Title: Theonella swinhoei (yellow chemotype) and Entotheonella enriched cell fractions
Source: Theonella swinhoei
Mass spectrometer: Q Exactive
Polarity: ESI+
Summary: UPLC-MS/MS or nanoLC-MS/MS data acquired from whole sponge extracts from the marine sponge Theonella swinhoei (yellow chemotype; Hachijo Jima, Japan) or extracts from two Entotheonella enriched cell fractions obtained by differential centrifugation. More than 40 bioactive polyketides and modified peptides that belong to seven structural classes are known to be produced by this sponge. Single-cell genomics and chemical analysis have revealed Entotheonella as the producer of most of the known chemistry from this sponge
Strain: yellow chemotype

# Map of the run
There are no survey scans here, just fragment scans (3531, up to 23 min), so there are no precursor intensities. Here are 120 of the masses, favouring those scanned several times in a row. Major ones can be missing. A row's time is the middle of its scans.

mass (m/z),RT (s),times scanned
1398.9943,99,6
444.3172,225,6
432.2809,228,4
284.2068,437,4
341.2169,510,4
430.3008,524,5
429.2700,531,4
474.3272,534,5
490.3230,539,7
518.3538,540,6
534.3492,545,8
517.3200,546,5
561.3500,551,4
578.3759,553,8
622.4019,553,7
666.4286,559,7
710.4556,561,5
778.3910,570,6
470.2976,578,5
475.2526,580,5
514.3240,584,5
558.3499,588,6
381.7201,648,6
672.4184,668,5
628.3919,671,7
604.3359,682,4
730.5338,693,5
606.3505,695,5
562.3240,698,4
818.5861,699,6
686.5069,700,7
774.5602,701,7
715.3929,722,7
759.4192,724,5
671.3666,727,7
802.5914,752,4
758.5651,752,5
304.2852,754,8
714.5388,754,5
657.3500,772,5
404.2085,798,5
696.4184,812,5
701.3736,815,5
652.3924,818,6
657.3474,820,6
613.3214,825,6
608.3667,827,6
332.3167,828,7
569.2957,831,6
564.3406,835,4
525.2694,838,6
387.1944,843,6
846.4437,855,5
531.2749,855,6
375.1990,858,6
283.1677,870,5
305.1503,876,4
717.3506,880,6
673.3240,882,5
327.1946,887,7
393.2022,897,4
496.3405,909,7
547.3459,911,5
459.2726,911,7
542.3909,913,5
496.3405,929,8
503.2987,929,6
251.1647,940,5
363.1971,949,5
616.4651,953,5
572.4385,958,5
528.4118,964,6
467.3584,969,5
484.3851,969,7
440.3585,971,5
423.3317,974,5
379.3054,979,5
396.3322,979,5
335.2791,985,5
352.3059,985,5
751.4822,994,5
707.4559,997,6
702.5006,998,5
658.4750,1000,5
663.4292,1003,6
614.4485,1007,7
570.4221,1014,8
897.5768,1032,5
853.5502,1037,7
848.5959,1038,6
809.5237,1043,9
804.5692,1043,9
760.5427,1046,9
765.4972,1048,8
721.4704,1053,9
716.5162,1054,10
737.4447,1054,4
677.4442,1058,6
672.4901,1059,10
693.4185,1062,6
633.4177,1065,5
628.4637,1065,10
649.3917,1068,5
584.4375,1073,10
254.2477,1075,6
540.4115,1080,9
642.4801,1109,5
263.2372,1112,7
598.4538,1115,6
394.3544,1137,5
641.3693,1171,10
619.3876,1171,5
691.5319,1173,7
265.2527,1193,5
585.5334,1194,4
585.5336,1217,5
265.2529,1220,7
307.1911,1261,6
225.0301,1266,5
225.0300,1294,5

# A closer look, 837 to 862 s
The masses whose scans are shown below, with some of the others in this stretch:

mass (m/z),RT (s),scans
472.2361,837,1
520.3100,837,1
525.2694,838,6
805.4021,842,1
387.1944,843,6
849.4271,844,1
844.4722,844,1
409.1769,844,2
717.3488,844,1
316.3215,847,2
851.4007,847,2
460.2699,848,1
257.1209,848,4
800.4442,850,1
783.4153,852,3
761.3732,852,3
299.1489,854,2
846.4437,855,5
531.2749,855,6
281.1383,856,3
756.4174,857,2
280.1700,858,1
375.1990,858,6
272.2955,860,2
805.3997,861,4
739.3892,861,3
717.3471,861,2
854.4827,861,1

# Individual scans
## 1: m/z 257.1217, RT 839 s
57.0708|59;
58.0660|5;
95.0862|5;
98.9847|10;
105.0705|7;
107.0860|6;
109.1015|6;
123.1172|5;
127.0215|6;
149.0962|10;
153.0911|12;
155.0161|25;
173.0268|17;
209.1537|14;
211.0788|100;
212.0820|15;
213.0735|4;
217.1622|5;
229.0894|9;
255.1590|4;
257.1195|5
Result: Likely formula C13H20O3S ([M+H]+, ion C13H21O3S+). (p = 0.95).
Assigned peaks: 257.1195 C13H21O3S+ (precursor); 229.0894 C11H17O3S+ loss of C2H4; 211.0788 C11H15O2S+ loss of C2H6O; 209.1537 C13H21O2+ loss of OS; 173.0268 C7H9O3S+ loss of C6H12; 155.0161 C7H7O2S+; 153.0911 C9H13O2+; 149.0962 C10H13O+; 127.0215 C6H7OS+; 123.1172 C9H15+; 109.1015 C8H13+; 107.0860 C8H11+; 105.0705 C8H9+; 95.0862 C7H11+; 57.0708 C4H9+

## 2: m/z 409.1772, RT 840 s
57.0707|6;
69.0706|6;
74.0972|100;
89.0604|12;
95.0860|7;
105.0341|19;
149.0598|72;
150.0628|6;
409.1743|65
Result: Low-mass fragments fit 95.0860 C7H11+, 89.0604 C4H9O2+, 74.0972 C4H12N+, 69.0706 C5H9+, 57.0707 C4H9+. Formula candidates: C23H25N2O5+, score 0.13. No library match.

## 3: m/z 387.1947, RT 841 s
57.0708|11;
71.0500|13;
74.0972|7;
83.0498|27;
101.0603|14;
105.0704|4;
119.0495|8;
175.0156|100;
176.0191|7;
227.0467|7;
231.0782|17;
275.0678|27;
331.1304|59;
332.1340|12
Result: Tentative composition C21H27N2O5+. (p = 0.75).
Assigned peaks: 331.1304 C17H19N2O5+ loss of C4H8; 275.0678 C13H11N2O5+; 231.0782 C12H11N2O3+; 227.0467 C12H7N2O3+; 119.0495 C8H7O+; 105.0704 C8H9+; 101.0603 C5H9O2+; 83.0498 C5H7O+; 74.0972 C4H12N+; 71.0500 C4H7O+; 57.0708 C4H9+

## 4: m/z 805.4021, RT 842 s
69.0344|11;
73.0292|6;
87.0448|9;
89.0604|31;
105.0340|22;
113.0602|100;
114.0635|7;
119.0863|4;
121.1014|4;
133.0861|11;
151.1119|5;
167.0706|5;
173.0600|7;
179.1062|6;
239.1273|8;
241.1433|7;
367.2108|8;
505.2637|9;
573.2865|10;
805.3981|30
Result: Low-mass fragments fit 113.0602 C6H9O2+, 89.0604 C4H9O2+, 87.0448 C4H7O2+, 73.0292 C3H5O2+, 69.0344 C4H5O+. Often a marker: 89.0604 (polyethylene glycol unit); isomers are possible. Formula: undetermined. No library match.

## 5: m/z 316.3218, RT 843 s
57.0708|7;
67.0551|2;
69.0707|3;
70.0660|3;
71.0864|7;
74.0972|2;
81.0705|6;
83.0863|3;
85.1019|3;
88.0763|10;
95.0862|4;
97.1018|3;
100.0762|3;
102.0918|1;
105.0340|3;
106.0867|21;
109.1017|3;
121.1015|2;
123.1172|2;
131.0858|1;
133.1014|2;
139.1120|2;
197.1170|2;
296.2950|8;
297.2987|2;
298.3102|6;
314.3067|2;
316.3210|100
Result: Composition C19H42NO2+; not identified further. (p = 1.00).
Assigned peaks: 316.3210 C19H42NO2+ (precursor); 298.3102 C19H40NO+ loss of H2O; 139.1120 C9H15O+; 123.1172 C9H15+; 121.1015 C9H13+; 109.1017 C8H13+; 97.1018 C7H13+; 95.0862 C7H11+; 85.1019 C6H13+; 83.0863 C6H11+; 81.0705 C6H9+; 71.0864 C5H11+; 69.0707 C5H9+; 67.0551 C5H7+; 57.0708 C4H9+

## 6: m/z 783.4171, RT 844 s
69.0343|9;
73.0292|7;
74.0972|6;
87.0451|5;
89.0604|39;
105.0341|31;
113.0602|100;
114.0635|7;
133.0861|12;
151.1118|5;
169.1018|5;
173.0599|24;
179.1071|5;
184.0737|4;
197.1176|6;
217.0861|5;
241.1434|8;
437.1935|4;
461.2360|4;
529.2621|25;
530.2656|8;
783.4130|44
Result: Low-mass fragments fit 113.0602 C6H9O2+, 89.0604 C4H9O2+, 74.0972 C4H12N+, 73.0292 C3H5O2+, 69.0343 C4H5O+. Often a marker: 89.0604 (polyethylene glycol unit); isomers are possible. Formula: undetermined. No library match.

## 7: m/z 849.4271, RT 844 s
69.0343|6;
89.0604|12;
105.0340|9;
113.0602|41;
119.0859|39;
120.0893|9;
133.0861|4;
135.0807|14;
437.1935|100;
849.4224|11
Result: Low-mass fragments fit 119.0859 C9H11+, 113.0602 C6H9O2+, 89.0604 C4H9O2+, 69.0343 C4H5O+. Formula: undetermined. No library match.

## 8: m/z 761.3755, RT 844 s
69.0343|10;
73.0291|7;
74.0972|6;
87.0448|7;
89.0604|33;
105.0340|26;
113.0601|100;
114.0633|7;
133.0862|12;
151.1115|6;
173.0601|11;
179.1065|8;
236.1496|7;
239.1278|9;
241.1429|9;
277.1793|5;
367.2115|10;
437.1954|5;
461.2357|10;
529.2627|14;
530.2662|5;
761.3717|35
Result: Low-mass fragments fit 89.0604 C4H9O2+, 87.0448 C4H7O2+, 74.0972 C4H12N+, 73.0291 C3H5O2+, 69.0343 C4H5O+. Often a marker: 89.0604 (polyethylene glycol unit); isomers are possible. Formula: undetermined. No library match.

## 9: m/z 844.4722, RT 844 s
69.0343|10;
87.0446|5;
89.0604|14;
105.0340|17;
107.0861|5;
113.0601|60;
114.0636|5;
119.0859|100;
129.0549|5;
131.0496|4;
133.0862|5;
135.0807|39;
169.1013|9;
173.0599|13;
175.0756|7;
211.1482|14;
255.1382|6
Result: Low-mass fragments fit 169.1013 C13H13+, 119.0859 C9H11+, 107.0861 C8H11+, 89.0604 C4H9O2+, 87.0446 C4H7O2+, 69.0343 C4H5O+. Formula: undetermined. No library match.

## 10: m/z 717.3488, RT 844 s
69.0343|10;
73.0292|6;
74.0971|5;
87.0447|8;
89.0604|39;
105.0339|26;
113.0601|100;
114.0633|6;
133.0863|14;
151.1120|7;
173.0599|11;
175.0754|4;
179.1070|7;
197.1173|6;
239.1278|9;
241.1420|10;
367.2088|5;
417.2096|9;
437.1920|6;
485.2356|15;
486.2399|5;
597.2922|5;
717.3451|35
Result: Low-mass fragments fit 89.0604 C4H9O2+, 87.0447 C4H7O2+, 73.0292 C3H5O2+, 69.0343 C4H5O+. Often a marker: 89.0604 (polyethylene glycol unit); isomers are possible. Formula: undetermined. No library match.

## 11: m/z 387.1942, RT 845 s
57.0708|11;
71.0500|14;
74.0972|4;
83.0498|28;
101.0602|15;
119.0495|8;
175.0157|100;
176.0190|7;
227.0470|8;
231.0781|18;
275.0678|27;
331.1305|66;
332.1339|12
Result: Tentative composition C21H27N2O5+. (p = 0.75).
Assigned peaks: 331.1305 C17H19N2O5+ loss of C4H8; 275.0678 C13H11N2O5+; 231.0781 C12H11N2O3+; 227.0470 C12H7N2O3+; 119.0495 C8H7O+; 101.0602 C5H9O2+; 83.0498 C5H7O+; 74.0972 C4H12N+; 71.0500 C4H7O+; 57.0708 C4H9+

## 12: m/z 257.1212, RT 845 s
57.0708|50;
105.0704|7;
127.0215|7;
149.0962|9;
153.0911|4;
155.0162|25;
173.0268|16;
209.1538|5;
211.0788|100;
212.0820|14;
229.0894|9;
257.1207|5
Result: Likely formula C13H20O3S ([M+H]+, ion C13H21O3S+). (p = 0.95).
Assigned peaks: 257.1207 C13H21O3S+ (precursor); 229.0894 C11H17O3S+ loss of C2H4; 211.0788 C11H15O2S+ loss of C2H6O; 209.1538 C13H21O2+ loss of OS; 173.0268 C7H9O3S+ loss of C6H12; 155.0162 C7H7O2S+; 153.0911 C9H13O2+; 149.0962 C10H13O+; 127.0215 C6H7OS+; 105.0704 C8H9+; 57.0708 C4H9+

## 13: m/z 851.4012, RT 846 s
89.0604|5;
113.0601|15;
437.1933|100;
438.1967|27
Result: Tentative composition C48H60NaO12+. A better scan would help confirm this. (p = 0.77).
Assigned peaks: 113.0601 C6H9O2+

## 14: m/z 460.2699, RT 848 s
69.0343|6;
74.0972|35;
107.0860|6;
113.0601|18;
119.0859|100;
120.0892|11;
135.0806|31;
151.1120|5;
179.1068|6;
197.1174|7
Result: Formula candidates: C26H38NO6+, score 0.77. Under C26H38NO6+: assigned product ions: 197.1174 C11H17O3+, 179.1068 C11H15O2+, 151.1120 C10H15O+, 135.0806 C9H11O+, 119.0859 C9H11+, 113.0601 C6H9O2+, 107.0860 C8H11+, 74.0972 C4H12N+, 69.0343 C4H5O+. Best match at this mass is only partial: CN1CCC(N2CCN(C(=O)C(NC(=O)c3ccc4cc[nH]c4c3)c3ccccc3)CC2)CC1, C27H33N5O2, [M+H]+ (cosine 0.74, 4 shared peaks).

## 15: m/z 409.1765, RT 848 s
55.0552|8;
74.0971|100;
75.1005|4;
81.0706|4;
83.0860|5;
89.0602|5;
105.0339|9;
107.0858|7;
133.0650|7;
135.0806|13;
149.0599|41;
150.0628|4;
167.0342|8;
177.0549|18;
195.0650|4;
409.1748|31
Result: Formula candidates: C23H25N2O5+, score 0.67. The first would be C23H24N2O5 as [M+H]+. Under C23H25N2O5+: assigned product ions: 195.0650 C10H11O4+, 177.0549 C10H9O3+, 167.0342 C8H7O4+, 149.0599 C9H9O2+, 135.0806 C9H11O+, 133.0650 C9H9O+, 107.0858 C8H11+, 105.0339 C7H5O+, 83.0860 C6H11+, 81.0706 C6H9+, 74.0971 C4H12N+, 55.0552 C4H7+. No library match.

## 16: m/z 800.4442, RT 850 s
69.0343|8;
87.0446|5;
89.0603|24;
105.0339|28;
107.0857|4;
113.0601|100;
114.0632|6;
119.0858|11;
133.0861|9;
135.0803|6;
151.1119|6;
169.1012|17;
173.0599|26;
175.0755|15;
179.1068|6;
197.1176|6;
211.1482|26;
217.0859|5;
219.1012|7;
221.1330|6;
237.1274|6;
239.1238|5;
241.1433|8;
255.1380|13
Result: Low-mass fragments fit 169.1012 C13H13+, 119.0858 C9H11+, 89.0603 C4H9O2+, 69.0343 C4H5O+. Often a marker: 89.0603 (polyethylene glycol unit); isomers are possible. Formula: undetermined. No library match.

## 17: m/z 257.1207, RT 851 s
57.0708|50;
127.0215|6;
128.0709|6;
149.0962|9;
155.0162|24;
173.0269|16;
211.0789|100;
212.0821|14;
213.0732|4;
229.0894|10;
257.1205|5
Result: Likely formula C13H20O3S ([M+H]+, ion C13H21O3S+). (p = 0.96).
Assigned peaks: 257.1205 C13H21O3S+ (precursor); 229.0894 C11H17O3S+ loss of C2H4; 211.0789 C11H15O2S+ loss of C2H6O; 173.0269 C7H9O3S+ loss of C6H12; 155.0162 C7H7O2S+; 149.0962 C10H13O+; 127.0215 C6H7OS+; 57.0708 C4H9+

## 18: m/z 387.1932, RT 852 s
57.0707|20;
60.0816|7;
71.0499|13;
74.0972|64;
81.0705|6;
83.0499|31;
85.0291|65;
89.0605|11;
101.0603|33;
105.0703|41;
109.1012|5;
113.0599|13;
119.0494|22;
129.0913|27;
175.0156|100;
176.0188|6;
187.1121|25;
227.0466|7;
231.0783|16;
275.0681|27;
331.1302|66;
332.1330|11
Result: Likely formula C21H26N2O5 ([M+H]+, ion C21H27N2O5+). (p = 0.70).
Assigned peaks: 331.1302 C17H19N2O5+ loss of C4H8; 275.0681 C13H11N2O5+; 231.0783 C12H11N2O3+; 227.0466 C12H7N2O3+; 187.1121 C13H15O+; 129.0913 C7H13O2+; 119.0494 C8H7O+; 113.0599 C6H9O2+; 109.1012 C8H13+; 105.0703 C8H9+; 101.0603 C5H9O2+; 85.0291 C4H5O2+; 83.0499 C5H7O+; 81.0705 C6H9+; 74.0972 C4H12N+; 71.0499 C4H7O+; 60.0816 C3H10N+; 57.0707 C4H9+

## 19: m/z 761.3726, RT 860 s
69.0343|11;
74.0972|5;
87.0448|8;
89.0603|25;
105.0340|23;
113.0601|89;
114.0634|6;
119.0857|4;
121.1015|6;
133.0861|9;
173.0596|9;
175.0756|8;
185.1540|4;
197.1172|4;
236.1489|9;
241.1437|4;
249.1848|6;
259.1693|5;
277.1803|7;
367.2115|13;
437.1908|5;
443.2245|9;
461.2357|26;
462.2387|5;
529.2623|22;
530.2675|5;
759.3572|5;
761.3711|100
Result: Low-mass fragments fit 121.1015 C9H13+, 89.0603 C4H9O2+, 87.0448 C4H7O2+, 74.0972 C4H12N+, 69.0343 C4H5O+. Often a marker: 89.0603 (polyethylene glycol unit); isomers are possible. Formula: undetermined. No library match.

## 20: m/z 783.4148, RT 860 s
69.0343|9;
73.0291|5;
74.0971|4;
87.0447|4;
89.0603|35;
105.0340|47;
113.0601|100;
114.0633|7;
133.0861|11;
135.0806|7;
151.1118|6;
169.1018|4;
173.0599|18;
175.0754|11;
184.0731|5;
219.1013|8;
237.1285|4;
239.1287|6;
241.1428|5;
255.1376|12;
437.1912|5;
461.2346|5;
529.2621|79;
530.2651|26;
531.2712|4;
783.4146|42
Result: Low-mass fragments fit 89.0603 C4H9O2+, 69.0343 C4H5O+. Often a marker: 89.0603 (polyethylene glycol unit); isomers are possible. Formula: undetermined. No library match.

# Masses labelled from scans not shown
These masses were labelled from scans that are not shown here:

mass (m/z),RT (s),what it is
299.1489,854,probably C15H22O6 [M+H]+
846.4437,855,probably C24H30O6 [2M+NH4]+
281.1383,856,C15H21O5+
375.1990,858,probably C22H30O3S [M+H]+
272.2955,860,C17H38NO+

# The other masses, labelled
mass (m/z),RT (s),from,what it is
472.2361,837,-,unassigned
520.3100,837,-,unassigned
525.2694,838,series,"likely an ethoxylated polymer, in a series with steps of C2H4O"
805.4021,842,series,"likely an ethoxylated polymer, in a series with steps of C2H4O"
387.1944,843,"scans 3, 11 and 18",probably C21H26N2O5 [M+H]+
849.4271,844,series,"likely an ethoxylated polymer, in a series with steps of C2H4O"
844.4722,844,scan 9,unassigned
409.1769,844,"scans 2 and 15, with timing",probably [M+Na]+ of the molecule that gives 387.1944 (C21H26N2O5)
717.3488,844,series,"likely an ethoxylated polymer, in a series with steps of C2H4O"
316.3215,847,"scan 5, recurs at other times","C19H42NO2+ (perhaps background, or a peak's tail)"
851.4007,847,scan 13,tentatively C48H60NaO12+
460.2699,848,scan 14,unassigned
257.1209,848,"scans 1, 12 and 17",probably C13H20O3S [M+H]+
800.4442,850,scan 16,unassigned
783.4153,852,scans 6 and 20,unassigned
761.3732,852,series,"likely an ethoxylated polymer, in a series with steps of C2H4O"
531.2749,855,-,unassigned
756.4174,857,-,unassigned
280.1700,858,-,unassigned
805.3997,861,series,"likely an ethoxylated polymer, in a series with steps of C2H4O"
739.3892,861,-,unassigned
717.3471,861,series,"likely an ethoxylated polymer, in a series with steps of C2H4O"
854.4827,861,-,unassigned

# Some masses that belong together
- At 843 s, 2 masses probably come from one molecule, C21H26N2O5: 387.1944 [M+H]+ and 409.1769 [M+Na]+.